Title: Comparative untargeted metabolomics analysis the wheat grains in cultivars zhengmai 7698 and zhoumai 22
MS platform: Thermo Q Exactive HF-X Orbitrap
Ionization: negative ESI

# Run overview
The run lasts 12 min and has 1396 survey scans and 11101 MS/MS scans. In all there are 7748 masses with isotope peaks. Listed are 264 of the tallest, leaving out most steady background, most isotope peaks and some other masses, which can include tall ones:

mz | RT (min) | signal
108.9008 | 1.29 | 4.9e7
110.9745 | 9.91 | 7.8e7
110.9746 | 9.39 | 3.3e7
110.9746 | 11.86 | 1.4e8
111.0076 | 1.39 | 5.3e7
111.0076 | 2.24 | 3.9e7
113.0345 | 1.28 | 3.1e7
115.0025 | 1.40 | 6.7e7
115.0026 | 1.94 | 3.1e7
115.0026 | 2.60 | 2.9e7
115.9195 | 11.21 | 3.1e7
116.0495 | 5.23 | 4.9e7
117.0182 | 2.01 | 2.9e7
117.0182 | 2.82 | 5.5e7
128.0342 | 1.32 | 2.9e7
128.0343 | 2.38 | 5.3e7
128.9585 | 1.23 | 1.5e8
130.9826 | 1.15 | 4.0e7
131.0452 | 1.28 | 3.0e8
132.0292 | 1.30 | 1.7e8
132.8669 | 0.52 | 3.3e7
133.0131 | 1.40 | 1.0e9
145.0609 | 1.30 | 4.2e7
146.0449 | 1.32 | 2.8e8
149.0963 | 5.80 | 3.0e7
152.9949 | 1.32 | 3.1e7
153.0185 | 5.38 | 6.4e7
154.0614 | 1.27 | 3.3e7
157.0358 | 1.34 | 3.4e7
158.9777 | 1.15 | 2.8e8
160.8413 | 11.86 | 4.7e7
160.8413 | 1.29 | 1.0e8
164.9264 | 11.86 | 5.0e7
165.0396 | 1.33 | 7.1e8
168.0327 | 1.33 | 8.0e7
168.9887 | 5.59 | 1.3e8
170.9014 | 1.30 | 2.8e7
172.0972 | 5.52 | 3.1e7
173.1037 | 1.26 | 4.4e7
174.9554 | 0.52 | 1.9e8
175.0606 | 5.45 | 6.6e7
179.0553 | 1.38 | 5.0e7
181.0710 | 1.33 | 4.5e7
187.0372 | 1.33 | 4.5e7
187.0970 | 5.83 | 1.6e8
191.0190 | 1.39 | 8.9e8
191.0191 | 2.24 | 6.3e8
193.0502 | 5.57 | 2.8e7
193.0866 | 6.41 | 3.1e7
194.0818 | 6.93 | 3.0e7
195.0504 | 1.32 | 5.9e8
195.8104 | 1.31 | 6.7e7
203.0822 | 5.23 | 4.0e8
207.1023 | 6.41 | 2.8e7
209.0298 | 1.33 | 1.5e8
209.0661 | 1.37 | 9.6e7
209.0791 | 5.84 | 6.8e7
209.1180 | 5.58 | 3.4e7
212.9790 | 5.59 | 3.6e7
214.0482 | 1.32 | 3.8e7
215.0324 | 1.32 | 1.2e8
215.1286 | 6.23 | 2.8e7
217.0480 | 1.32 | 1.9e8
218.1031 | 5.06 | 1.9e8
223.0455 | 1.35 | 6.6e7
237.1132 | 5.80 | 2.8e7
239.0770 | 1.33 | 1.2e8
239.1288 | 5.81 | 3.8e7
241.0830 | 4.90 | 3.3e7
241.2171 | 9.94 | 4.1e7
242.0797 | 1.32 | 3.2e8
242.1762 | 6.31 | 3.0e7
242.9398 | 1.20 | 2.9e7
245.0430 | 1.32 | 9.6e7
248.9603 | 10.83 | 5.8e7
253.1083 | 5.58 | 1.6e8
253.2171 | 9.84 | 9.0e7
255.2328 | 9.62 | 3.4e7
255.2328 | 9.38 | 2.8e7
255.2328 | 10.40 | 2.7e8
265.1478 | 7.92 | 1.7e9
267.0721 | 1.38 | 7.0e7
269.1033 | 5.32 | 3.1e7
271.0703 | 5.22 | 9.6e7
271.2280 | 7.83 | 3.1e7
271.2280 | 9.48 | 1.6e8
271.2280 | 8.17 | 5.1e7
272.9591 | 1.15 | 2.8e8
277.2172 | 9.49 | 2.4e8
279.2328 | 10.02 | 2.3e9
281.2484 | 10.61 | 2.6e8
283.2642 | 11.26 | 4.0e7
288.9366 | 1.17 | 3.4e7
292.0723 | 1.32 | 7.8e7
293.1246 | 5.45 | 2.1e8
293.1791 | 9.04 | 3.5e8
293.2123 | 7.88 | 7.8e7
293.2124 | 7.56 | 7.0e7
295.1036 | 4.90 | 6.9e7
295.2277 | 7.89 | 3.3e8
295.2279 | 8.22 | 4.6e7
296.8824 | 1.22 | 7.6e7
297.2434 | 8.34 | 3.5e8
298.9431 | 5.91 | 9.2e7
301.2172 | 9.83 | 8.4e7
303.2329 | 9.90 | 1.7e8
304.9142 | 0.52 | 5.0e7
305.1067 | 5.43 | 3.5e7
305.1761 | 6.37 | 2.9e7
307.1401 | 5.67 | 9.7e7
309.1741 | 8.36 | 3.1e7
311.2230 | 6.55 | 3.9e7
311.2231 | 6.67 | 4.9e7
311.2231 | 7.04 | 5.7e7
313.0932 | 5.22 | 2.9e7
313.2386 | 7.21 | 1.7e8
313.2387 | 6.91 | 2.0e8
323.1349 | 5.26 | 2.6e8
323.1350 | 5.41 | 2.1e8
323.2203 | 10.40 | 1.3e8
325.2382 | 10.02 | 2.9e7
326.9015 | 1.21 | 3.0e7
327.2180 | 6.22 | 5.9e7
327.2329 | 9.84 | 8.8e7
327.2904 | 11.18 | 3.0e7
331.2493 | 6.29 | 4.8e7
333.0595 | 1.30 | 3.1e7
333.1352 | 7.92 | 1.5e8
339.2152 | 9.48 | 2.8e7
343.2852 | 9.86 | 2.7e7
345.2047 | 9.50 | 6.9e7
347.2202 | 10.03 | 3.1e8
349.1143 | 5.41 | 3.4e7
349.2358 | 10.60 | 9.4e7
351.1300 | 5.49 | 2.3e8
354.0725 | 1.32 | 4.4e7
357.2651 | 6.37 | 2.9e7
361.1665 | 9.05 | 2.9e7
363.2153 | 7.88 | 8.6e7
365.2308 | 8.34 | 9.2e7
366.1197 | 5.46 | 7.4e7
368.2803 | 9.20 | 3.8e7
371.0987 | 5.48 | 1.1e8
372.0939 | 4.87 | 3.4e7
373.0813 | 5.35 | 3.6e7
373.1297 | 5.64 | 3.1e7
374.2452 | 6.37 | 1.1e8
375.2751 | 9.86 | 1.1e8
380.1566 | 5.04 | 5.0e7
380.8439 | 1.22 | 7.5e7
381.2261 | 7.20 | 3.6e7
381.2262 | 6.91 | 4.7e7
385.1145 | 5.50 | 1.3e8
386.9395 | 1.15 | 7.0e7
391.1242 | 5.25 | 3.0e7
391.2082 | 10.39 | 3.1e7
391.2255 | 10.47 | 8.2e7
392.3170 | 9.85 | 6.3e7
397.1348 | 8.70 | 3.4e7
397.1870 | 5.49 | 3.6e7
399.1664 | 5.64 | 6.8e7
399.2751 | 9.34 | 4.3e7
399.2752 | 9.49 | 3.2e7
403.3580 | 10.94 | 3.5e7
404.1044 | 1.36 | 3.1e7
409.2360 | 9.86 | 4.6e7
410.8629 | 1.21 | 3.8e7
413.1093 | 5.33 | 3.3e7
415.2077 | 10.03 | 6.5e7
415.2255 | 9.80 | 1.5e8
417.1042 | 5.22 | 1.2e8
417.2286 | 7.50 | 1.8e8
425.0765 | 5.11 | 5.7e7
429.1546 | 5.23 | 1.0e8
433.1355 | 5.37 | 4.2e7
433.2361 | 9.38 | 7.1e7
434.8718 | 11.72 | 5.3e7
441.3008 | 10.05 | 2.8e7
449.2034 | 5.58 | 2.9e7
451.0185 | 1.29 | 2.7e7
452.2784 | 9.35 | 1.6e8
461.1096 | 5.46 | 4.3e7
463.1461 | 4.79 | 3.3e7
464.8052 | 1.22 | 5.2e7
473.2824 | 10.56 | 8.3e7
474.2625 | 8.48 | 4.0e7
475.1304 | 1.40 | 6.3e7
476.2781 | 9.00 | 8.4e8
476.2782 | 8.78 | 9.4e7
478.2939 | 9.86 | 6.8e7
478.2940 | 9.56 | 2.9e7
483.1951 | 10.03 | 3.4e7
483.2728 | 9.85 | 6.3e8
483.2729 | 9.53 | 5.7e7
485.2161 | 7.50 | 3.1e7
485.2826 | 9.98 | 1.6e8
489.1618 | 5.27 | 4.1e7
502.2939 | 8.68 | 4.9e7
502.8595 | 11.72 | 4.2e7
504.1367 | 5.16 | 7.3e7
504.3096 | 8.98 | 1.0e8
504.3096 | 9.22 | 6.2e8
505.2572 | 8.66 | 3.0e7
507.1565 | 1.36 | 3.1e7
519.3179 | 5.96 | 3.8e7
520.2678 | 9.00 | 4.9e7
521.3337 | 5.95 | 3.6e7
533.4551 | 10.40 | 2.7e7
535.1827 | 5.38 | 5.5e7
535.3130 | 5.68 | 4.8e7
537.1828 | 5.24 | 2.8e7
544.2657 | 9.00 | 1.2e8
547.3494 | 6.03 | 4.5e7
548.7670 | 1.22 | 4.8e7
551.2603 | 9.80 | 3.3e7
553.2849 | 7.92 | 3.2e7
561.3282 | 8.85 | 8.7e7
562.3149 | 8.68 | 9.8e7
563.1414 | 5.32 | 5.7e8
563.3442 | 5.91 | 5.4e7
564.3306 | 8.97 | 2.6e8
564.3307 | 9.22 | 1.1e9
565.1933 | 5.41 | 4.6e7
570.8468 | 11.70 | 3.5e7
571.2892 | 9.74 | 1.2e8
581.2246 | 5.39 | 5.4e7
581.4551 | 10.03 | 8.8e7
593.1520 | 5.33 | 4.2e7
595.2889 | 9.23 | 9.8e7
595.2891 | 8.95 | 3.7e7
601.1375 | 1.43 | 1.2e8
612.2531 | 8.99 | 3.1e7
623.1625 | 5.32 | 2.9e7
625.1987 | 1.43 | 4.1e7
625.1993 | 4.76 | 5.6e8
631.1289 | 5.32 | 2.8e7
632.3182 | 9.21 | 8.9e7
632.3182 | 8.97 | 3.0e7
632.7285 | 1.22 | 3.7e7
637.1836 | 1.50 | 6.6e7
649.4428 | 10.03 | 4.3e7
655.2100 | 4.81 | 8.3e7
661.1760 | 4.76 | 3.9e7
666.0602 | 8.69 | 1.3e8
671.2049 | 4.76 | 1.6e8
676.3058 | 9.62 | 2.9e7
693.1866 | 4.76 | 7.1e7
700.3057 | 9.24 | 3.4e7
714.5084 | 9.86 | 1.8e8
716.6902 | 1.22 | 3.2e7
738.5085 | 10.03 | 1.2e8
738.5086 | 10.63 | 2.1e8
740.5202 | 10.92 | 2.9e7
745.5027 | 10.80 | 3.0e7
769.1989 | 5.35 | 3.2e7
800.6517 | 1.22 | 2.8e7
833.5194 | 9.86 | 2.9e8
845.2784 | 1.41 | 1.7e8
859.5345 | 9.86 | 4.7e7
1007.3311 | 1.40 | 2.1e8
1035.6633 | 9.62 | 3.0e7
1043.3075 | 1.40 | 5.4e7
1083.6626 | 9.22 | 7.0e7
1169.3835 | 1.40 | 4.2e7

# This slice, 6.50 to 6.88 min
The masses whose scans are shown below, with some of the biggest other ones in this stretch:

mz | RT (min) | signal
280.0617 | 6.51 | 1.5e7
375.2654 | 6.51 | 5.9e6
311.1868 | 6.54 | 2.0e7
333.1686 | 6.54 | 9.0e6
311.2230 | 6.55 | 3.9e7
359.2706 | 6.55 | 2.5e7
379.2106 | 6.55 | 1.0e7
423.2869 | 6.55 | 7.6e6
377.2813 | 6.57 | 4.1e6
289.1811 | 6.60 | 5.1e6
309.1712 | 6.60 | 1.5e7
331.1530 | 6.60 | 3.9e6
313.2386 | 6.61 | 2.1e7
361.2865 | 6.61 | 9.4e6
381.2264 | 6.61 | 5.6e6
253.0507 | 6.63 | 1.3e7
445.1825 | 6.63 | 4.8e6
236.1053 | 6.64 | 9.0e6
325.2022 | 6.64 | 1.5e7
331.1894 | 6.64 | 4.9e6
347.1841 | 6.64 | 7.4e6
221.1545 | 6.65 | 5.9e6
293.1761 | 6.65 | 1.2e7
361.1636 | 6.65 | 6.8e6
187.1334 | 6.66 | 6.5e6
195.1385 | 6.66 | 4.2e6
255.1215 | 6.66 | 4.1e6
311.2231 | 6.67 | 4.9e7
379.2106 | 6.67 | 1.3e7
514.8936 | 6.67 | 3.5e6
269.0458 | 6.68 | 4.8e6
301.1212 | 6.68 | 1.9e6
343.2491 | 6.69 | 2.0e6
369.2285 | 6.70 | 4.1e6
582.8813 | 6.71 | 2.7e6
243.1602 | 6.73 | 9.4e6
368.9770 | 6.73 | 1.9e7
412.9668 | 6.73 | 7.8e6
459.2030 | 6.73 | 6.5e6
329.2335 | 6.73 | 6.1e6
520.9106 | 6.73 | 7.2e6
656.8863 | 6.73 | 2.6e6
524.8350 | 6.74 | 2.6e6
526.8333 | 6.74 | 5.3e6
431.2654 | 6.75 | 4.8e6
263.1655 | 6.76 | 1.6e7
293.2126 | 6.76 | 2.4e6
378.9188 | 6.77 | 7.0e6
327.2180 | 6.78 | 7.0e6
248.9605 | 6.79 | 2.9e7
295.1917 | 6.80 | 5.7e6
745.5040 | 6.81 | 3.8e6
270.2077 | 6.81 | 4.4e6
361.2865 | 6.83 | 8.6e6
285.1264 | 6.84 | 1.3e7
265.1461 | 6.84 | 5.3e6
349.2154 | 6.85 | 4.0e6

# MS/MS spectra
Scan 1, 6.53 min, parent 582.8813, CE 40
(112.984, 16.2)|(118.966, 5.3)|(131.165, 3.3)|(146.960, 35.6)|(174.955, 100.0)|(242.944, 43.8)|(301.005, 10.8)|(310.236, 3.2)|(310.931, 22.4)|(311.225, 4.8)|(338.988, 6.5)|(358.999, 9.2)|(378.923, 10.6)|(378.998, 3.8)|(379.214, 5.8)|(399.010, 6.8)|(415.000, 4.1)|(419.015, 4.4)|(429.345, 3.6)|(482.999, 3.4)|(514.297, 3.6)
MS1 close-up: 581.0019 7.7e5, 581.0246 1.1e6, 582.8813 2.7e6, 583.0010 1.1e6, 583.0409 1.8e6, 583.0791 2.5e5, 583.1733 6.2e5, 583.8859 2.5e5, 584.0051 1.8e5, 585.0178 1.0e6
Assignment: Likely inorganic or metal-containing ion. (p = 0.80) The spectrum may be mixed.

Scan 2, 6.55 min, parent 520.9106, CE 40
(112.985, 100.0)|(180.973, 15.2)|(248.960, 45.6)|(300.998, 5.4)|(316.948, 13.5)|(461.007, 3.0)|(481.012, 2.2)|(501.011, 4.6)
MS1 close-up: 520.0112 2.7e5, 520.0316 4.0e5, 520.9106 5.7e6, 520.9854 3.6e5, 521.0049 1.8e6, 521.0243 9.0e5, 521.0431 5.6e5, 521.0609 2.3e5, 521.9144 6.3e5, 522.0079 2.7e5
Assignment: Likely inorganic or metal-containing ion. (p = 0.80)

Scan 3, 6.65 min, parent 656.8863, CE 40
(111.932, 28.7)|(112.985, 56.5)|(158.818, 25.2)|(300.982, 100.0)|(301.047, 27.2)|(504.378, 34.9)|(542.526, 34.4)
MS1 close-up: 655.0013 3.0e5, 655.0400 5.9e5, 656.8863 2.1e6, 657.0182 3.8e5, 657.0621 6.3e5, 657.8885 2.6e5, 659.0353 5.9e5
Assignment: Likely inorganic or metal-containing ion. (p = 0.65)

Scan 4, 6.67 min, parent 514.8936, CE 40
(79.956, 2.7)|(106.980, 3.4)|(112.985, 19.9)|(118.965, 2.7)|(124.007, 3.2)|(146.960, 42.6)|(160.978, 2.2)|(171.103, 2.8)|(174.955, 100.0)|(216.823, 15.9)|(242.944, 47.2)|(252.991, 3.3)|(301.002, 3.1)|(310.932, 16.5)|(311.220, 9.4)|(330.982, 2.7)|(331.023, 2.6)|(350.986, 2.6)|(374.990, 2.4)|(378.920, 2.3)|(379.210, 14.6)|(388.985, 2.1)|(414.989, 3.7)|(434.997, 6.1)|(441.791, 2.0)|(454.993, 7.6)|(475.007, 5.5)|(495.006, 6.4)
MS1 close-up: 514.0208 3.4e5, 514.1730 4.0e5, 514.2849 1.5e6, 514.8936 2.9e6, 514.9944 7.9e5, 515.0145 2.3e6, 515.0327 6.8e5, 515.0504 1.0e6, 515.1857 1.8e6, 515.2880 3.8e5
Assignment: Likely inorganic or metal-containing ion. (p = 0.80) The spectrum may be mixed.

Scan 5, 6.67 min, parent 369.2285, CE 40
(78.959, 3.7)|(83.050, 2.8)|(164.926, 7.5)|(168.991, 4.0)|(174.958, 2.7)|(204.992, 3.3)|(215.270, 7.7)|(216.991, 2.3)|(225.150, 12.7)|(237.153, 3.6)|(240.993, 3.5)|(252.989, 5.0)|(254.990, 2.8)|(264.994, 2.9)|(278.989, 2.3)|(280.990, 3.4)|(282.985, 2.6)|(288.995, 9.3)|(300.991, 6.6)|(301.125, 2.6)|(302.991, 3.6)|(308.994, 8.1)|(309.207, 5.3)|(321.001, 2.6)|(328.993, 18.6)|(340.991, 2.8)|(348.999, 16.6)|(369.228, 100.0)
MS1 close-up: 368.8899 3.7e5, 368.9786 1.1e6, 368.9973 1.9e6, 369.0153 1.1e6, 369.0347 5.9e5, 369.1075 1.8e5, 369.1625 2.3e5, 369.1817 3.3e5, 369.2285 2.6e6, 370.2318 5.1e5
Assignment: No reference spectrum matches. No confident formula. The spectrum may be mixed.

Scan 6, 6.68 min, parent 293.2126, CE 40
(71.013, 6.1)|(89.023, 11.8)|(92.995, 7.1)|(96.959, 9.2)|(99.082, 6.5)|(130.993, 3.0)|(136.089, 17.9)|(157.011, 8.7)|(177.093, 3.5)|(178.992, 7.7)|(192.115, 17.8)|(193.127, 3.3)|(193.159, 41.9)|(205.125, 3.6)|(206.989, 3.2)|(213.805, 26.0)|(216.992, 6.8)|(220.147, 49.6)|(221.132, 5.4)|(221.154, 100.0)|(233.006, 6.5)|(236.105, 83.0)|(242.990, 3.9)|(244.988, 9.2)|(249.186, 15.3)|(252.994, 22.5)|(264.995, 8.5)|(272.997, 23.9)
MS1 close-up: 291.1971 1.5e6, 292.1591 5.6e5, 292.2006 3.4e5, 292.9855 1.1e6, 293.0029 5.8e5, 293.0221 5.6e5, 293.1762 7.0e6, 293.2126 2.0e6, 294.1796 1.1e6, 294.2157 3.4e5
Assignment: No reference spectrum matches. No confident formula. The spectrum may be mixed.

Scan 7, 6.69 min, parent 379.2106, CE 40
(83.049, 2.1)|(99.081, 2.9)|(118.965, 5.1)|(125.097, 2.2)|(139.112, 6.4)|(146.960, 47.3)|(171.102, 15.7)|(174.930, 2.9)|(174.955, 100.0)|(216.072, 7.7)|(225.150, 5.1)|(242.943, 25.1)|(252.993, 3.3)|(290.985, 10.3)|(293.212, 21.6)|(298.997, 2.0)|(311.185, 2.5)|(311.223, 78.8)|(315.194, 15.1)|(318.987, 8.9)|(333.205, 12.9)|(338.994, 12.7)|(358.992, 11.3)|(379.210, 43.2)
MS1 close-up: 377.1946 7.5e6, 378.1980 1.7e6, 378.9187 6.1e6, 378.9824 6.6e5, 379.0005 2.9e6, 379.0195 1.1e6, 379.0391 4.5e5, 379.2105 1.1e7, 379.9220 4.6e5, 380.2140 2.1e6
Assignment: The ion is C19H32NaO6-. This ion alone may not settle the call. The spectrum may be mixed.

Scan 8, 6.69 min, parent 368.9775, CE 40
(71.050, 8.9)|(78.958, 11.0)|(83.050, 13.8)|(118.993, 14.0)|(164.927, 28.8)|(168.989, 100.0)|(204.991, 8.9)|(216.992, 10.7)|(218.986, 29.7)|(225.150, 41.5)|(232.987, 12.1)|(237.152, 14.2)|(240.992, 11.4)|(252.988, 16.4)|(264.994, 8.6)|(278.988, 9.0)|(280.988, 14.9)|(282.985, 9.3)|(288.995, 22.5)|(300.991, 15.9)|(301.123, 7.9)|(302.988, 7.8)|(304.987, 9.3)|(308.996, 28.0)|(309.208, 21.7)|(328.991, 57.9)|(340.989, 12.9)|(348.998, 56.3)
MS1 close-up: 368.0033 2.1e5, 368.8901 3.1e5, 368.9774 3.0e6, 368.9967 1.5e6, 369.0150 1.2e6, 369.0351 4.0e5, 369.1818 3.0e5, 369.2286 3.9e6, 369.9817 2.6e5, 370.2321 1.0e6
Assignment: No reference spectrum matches. No confident formula. The spectrum may be mixed.

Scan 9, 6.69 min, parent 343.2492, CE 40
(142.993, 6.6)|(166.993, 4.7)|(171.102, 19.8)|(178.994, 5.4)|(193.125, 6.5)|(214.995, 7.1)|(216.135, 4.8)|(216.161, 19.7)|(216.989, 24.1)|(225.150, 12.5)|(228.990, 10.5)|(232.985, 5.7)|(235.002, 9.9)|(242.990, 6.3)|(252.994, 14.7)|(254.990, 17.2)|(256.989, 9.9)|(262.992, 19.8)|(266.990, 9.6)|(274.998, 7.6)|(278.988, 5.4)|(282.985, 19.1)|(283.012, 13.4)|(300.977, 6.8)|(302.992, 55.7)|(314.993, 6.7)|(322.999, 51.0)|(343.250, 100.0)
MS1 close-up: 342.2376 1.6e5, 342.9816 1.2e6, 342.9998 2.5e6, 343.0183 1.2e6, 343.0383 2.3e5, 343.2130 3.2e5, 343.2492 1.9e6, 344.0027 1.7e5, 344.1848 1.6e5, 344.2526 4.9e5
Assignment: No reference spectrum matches. No confident formula. The spectrum may be mixed.

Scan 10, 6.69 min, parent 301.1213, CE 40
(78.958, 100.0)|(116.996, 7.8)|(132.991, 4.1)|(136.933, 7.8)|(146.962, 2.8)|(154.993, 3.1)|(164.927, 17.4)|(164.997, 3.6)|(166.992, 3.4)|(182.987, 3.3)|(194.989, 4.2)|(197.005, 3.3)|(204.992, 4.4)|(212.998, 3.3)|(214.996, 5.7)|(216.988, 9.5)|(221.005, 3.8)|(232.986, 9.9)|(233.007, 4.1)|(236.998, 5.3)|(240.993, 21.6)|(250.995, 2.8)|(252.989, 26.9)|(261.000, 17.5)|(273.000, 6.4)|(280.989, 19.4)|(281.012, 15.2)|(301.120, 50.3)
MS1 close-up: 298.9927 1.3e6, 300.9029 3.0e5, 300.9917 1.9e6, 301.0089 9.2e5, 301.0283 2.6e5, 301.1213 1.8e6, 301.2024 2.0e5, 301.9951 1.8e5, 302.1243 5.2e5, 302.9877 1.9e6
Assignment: C14H22O5P-; most likely C14H23O5P as [M-H]-. No structure assigned. The spectrum may be mixed.

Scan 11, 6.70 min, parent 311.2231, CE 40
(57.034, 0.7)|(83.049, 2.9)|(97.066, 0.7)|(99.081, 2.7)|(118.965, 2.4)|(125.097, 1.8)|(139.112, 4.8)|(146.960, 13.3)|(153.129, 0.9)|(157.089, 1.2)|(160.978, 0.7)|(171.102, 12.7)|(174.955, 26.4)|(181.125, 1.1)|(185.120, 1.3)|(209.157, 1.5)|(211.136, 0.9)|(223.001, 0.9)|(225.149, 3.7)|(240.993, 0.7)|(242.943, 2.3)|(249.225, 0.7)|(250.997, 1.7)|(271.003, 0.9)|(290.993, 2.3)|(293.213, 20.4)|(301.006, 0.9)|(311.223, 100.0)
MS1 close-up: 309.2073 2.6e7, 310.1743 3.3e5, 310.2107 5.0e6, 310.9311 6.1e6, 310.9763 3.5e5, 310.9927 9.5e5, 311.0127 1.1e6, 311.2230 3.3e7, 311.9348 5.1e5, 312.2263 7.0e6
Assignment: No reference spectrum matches. No confident formula.

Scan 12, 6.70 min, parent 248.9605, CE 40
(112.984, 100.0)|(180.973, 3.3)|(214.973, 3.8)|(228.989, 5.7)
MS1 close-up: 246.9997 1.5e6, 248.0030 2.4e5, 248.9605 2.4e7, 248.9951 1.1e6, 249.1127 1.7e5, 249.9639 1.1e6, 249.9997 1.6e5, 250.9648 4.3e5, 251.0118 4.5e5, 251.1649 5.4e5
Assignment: Probably not a sample metabolite as such: salt cluster ion, C4O4F6Na-. (p = 0.97)

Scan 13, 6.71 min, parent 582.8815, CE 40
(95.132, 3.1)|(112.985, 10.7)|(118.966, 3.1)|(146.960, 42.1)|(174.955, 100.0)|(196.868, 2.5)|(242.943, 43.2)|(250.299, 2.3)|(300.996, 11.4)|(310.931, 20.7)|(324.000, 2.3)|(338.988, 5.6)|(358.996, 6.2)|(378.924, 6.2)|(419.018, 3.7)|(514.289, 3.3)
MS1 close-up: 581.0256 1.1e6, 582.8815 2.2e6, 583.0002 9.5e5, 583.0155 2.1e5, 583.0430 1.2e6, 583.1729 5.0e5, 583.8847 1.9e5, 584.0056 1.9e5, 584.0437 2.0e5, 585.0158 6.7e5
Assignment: Likely inorganic or metal-containing ion. (p = 0.80) The spectrum may be mixed.

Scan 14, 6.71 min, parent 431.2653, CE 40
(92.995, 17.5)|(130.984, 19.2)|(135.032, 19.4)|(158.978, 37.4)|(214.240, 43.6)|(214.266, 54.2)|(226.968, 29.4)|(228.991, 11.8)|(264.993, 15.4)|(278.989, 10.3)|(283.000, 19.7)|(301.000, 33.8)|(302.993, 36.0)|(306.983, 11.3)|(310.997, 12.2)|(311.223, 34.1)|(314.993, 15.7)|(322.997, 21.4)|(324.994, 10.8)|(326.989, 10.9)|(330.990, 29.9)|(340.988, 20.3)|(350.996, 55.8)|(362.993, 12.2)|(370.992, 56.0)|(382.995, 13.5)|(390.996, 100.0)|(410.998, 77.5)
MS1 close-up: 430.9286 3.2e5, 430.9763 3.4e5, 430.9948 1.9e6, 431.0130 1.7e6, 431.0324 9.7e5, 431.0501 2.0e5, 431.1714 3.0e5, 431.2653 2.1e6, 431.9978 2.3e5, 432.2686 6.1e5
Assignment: Tentative composition C22H39O8-. Some main peaks are unassigned, so the spectrum may be mixed. The spectrum may be mixed.

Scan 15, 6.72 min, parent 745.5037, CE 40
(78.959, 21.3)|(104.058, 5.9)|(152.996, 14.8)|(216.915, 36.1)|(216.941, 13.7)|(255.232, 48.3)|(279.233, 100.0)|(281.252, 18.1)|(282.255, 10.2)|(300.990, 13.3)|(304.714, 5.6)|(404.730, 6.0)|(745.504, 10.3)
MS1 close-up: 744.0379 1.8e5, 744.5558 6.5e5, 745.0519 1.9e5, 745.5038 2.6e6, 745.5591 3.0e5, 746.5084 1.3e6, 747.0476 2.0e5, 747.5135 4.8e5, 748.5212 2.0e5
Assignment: The ion is C40H74O10P-. A better scan would help confirm this.

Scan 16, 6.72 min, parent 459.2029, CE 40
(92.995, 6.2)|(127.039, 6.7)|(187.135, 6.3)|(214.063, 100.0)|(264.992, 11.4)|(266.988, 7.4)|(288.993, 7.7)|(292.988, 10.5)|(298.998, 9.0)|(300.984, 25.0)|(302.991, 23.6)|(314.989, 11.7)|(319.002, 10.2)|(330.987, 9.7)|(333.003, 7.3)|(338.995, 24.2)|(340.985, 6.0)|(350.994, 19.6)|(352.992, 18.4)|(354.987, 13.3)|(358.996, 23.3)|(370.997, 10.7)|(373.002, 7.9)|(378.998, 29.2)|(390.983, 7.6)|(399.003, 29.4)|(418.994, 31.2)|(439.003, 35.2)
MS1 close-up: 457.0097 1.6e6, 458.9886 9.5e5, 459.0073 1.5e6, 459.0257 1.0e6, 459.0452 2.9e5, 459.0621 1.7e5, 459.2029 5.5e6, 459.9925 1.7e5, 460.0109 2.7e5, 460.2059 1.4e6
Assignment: Tentative composition C25H31O8-. Some main peaks are unassigned, so the spectrum may be mixed.

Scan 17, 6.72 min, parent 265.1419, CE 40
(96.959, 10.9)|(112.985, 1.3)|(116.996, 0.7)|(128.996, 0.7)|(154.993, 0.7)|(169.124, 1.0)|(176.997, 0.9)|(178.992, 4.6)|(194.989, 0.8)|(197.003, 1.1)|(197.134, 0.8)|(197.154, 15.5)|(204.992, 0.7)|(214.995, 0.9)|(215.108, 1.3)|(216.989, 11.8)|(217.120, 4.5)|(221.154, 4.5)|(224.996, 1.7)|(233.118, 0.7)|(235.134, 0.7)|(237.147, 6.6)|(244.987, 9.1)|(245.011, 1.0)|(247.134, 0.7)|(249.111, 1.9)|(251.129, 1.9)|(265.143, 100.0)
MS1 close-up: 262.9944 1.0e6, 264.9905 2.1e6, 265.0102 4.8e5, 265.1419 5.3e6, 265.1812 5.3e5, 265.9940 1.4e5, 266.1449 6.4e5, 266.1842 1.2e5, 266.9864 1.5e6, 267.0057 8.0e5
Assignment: Tentative composition C15H21O4-.

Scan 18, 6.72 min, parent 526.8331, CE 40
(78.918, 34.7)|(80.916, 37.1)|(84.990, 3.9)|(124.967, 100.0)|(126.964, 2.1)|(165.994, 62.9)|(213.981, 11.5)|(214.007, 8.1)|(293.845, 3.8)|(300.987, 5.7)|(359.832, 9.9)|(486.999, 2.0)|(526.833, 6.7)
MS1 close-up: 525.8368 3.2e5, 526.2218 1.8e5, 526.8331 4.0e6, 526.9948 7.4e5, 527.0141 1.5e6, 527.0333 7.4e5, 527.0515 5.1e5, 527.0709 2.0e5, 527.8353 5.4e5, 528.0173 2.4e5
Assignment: Likely inorganic or metal-containing ion. (p = 0.80)

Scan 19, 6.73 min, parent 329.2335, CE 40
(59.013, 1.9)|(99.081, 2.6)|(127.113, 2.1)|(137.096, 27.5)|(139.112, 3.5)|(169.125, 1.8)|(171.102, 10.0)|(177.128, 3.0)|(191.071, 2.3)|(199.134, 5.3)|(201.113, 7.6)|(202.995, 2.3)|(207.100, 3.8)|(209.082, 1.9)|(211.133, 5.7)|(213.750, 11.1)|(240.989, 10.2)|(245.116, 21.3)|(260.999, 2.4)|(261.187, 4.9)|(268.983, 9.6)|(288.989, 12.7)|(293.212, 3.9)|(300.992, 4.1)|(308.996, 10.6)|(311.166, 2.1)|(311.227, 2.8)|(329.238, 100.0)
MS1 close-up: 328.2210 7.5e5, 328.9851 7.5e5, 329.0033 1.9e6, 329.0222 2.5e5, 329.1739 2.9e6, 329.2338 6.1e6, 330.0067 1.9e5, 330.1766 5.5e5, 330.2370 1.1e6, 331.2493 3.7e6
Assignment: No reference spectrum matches. No confident formula. The spectrum may be mixed.

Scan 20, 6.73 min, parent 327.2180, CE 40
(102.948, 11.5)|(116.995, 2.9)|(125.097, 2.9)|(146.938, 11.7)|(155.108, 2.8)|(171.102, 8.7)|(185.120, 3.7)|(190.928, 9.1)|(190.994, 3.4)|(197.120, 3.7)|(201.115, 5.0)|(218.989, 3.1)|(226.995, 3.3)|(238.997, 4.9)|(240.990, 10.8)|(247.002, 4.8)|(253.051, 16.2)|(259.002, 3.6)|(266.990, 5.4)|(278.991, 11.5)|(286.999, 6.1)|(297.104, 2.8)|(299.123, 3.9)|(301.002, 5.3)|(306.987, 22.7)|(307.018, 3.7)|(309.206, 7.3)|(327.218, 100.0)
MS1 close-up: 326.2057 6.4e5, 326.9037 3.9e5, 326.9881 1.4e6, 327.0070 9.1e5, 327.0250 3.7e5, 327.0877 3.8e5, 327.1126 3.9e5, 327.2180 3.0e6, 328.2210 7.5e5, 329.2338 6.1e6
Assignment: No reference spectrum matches. No confident formula. Losses from the precursor: H2O to 309.206. The spectrum may be mixed.

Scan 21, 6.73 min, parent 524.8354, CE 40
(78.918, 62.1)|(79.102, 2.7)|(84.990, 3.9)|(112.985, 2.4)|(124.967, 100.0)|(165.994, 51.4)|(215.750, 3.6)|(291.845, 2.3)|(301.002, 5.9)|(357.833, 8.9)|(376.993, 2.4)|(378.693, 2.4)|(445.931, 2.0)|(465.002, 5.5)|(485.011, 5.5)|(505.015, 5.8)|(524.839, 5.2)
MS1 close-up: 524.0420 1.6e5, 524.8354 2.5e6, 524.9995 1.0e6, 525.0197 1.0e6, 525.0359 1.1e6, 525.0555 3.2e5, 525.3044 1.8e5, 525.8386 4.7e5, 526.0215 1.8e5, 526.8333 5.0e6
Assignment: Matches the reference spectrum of Thifluzamide. Formula C13H6Br2F6N2O2S, ion [M-H]-, structure Cc1nc(C(F)(F)F)c(C(=O)Nc2c(Br)cc(OC(F)(F)F)cc2Br)s1.
Peak assignments:
  78.918 = Br- bromide
  84.990 = CF3O-
  124.967 = C3F3S-
  165.994 = C5H3F3NS- (piece *c1sc(C)nc1C(F)(F)F)

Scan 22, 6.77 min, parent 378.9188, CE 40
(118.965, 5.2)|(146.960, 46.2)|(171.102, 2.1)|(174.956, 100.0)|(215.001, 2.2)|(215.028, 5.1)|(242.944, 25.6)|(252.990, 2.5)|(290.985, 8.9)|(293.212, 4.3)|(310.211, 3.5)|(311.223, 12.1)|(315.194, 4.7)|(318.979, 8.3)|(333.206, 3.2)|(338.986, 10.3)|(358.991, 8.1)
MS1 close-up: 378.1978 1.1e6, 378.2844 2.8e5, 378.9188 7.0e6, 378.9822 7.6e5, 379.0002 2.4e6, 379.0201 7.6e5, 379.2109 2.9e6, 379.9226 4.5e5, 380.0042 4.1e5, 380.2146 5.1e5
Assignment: Likely inorganic or metal-containing ion. (p = 0.80) The spectrum may be mixed.

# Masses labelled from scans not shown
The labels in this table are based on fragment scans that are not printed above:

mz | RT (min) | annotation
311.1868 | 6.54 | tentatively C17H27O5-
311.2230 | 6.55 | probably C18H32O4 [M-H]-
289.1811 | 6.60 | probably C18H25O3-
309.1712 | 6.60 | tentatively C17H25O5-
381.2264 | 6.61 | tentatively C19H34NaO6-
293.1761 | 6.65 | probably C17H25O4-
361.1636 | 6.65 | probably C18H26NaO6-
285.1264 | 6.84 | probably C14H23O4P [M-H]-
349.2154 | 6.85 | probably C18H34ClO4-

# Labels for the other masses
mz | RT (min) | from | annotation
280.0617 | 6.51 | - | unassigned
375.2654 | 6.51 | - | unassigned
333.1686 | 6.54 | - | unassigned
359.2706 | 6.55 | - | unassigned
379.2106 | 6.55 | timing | probably [M-H+HCOONa]- of the molecule that gives 311.2230 (C18H32O4)
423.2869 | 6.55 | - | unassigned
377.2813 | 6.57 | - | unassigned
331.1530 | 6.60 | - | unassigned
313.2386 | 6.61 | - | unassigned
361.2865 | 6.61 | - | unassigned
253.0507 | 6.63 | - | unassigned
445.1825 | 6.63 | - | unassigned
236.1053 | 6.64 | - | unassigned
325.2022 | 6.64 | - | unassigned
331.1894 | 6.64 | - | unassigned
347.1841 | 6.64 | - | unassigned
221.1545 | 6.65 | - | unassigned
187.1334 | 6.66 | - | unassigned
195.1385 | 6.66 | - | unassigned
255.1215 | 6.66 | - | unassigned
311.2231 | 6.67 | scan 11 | unassigned
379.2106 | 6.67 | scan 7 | probably C19H32NaO6- (the spectrum may be mixed)
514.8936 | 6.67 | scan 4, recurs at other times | probably an inorganic or metal-containing ion (perhaps background, or a peak's tail)
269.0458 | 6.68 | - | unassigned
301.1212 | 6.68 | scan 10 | probably C14H23O5P [M-H]- (the spectrum may be mixed)
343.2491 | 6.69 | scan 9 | unassigned
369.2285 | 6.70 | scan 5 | unassigned
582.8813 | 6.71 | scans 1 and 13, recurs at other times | probably an inorganic or metal-containing ion (perhaps background, or a peak's tail)
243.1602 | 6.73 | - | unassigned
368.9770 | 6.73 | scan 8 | unassigned
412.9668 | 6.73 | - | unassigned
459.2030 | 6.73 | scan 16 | tentatively C25H31O8- (the spectrum may be mixed)
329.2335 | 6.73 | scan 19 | unassigned
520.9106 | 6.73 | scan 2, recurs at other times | probably an inorganic or metal-containing ion (perhaps background, or a peak's tail)
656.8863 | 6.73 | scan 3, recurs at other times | probably an inorganic or metal-containing ion (perhaps background, or a peak's tail)
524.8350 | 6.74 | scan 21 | putatively Thifluzamide, C13H6Br2F6N2O2S [M-H]-
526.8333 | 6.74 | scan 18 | probably an inorganic or metal-containing ion
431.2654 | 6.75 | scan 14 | tentatively C22H39O8- (the spectrum may be mixed)
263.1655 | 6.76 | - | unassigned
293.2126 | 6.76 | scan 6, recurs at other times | unassigned (perhaps background, or a peak's tail)
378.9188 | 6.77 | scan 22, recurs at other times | probably an inorganic or metal-containing ion (perhaps background, or a peak's tail)
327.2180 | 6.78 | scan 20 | unassigned
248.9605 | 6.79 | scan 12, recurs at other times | probably a salt cluster ion (perhaps background, or a peak's tail)
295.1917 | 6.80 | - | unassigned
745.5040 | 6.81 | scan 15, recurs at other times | probably C40H74O10P- (perhaps background, or a peak's tail)
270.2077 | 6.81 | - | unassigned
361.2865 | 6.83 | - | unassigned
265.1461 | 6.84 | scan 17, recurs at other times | tentatively C15H21O4- (perhaps background, or a peak's tail)

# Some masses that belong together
- At 6.55 min, 2 masses probably come from one molecule, C18H32O4: 311.2230 [M-H]- and 379.2106 [M-H+HCOONa]-.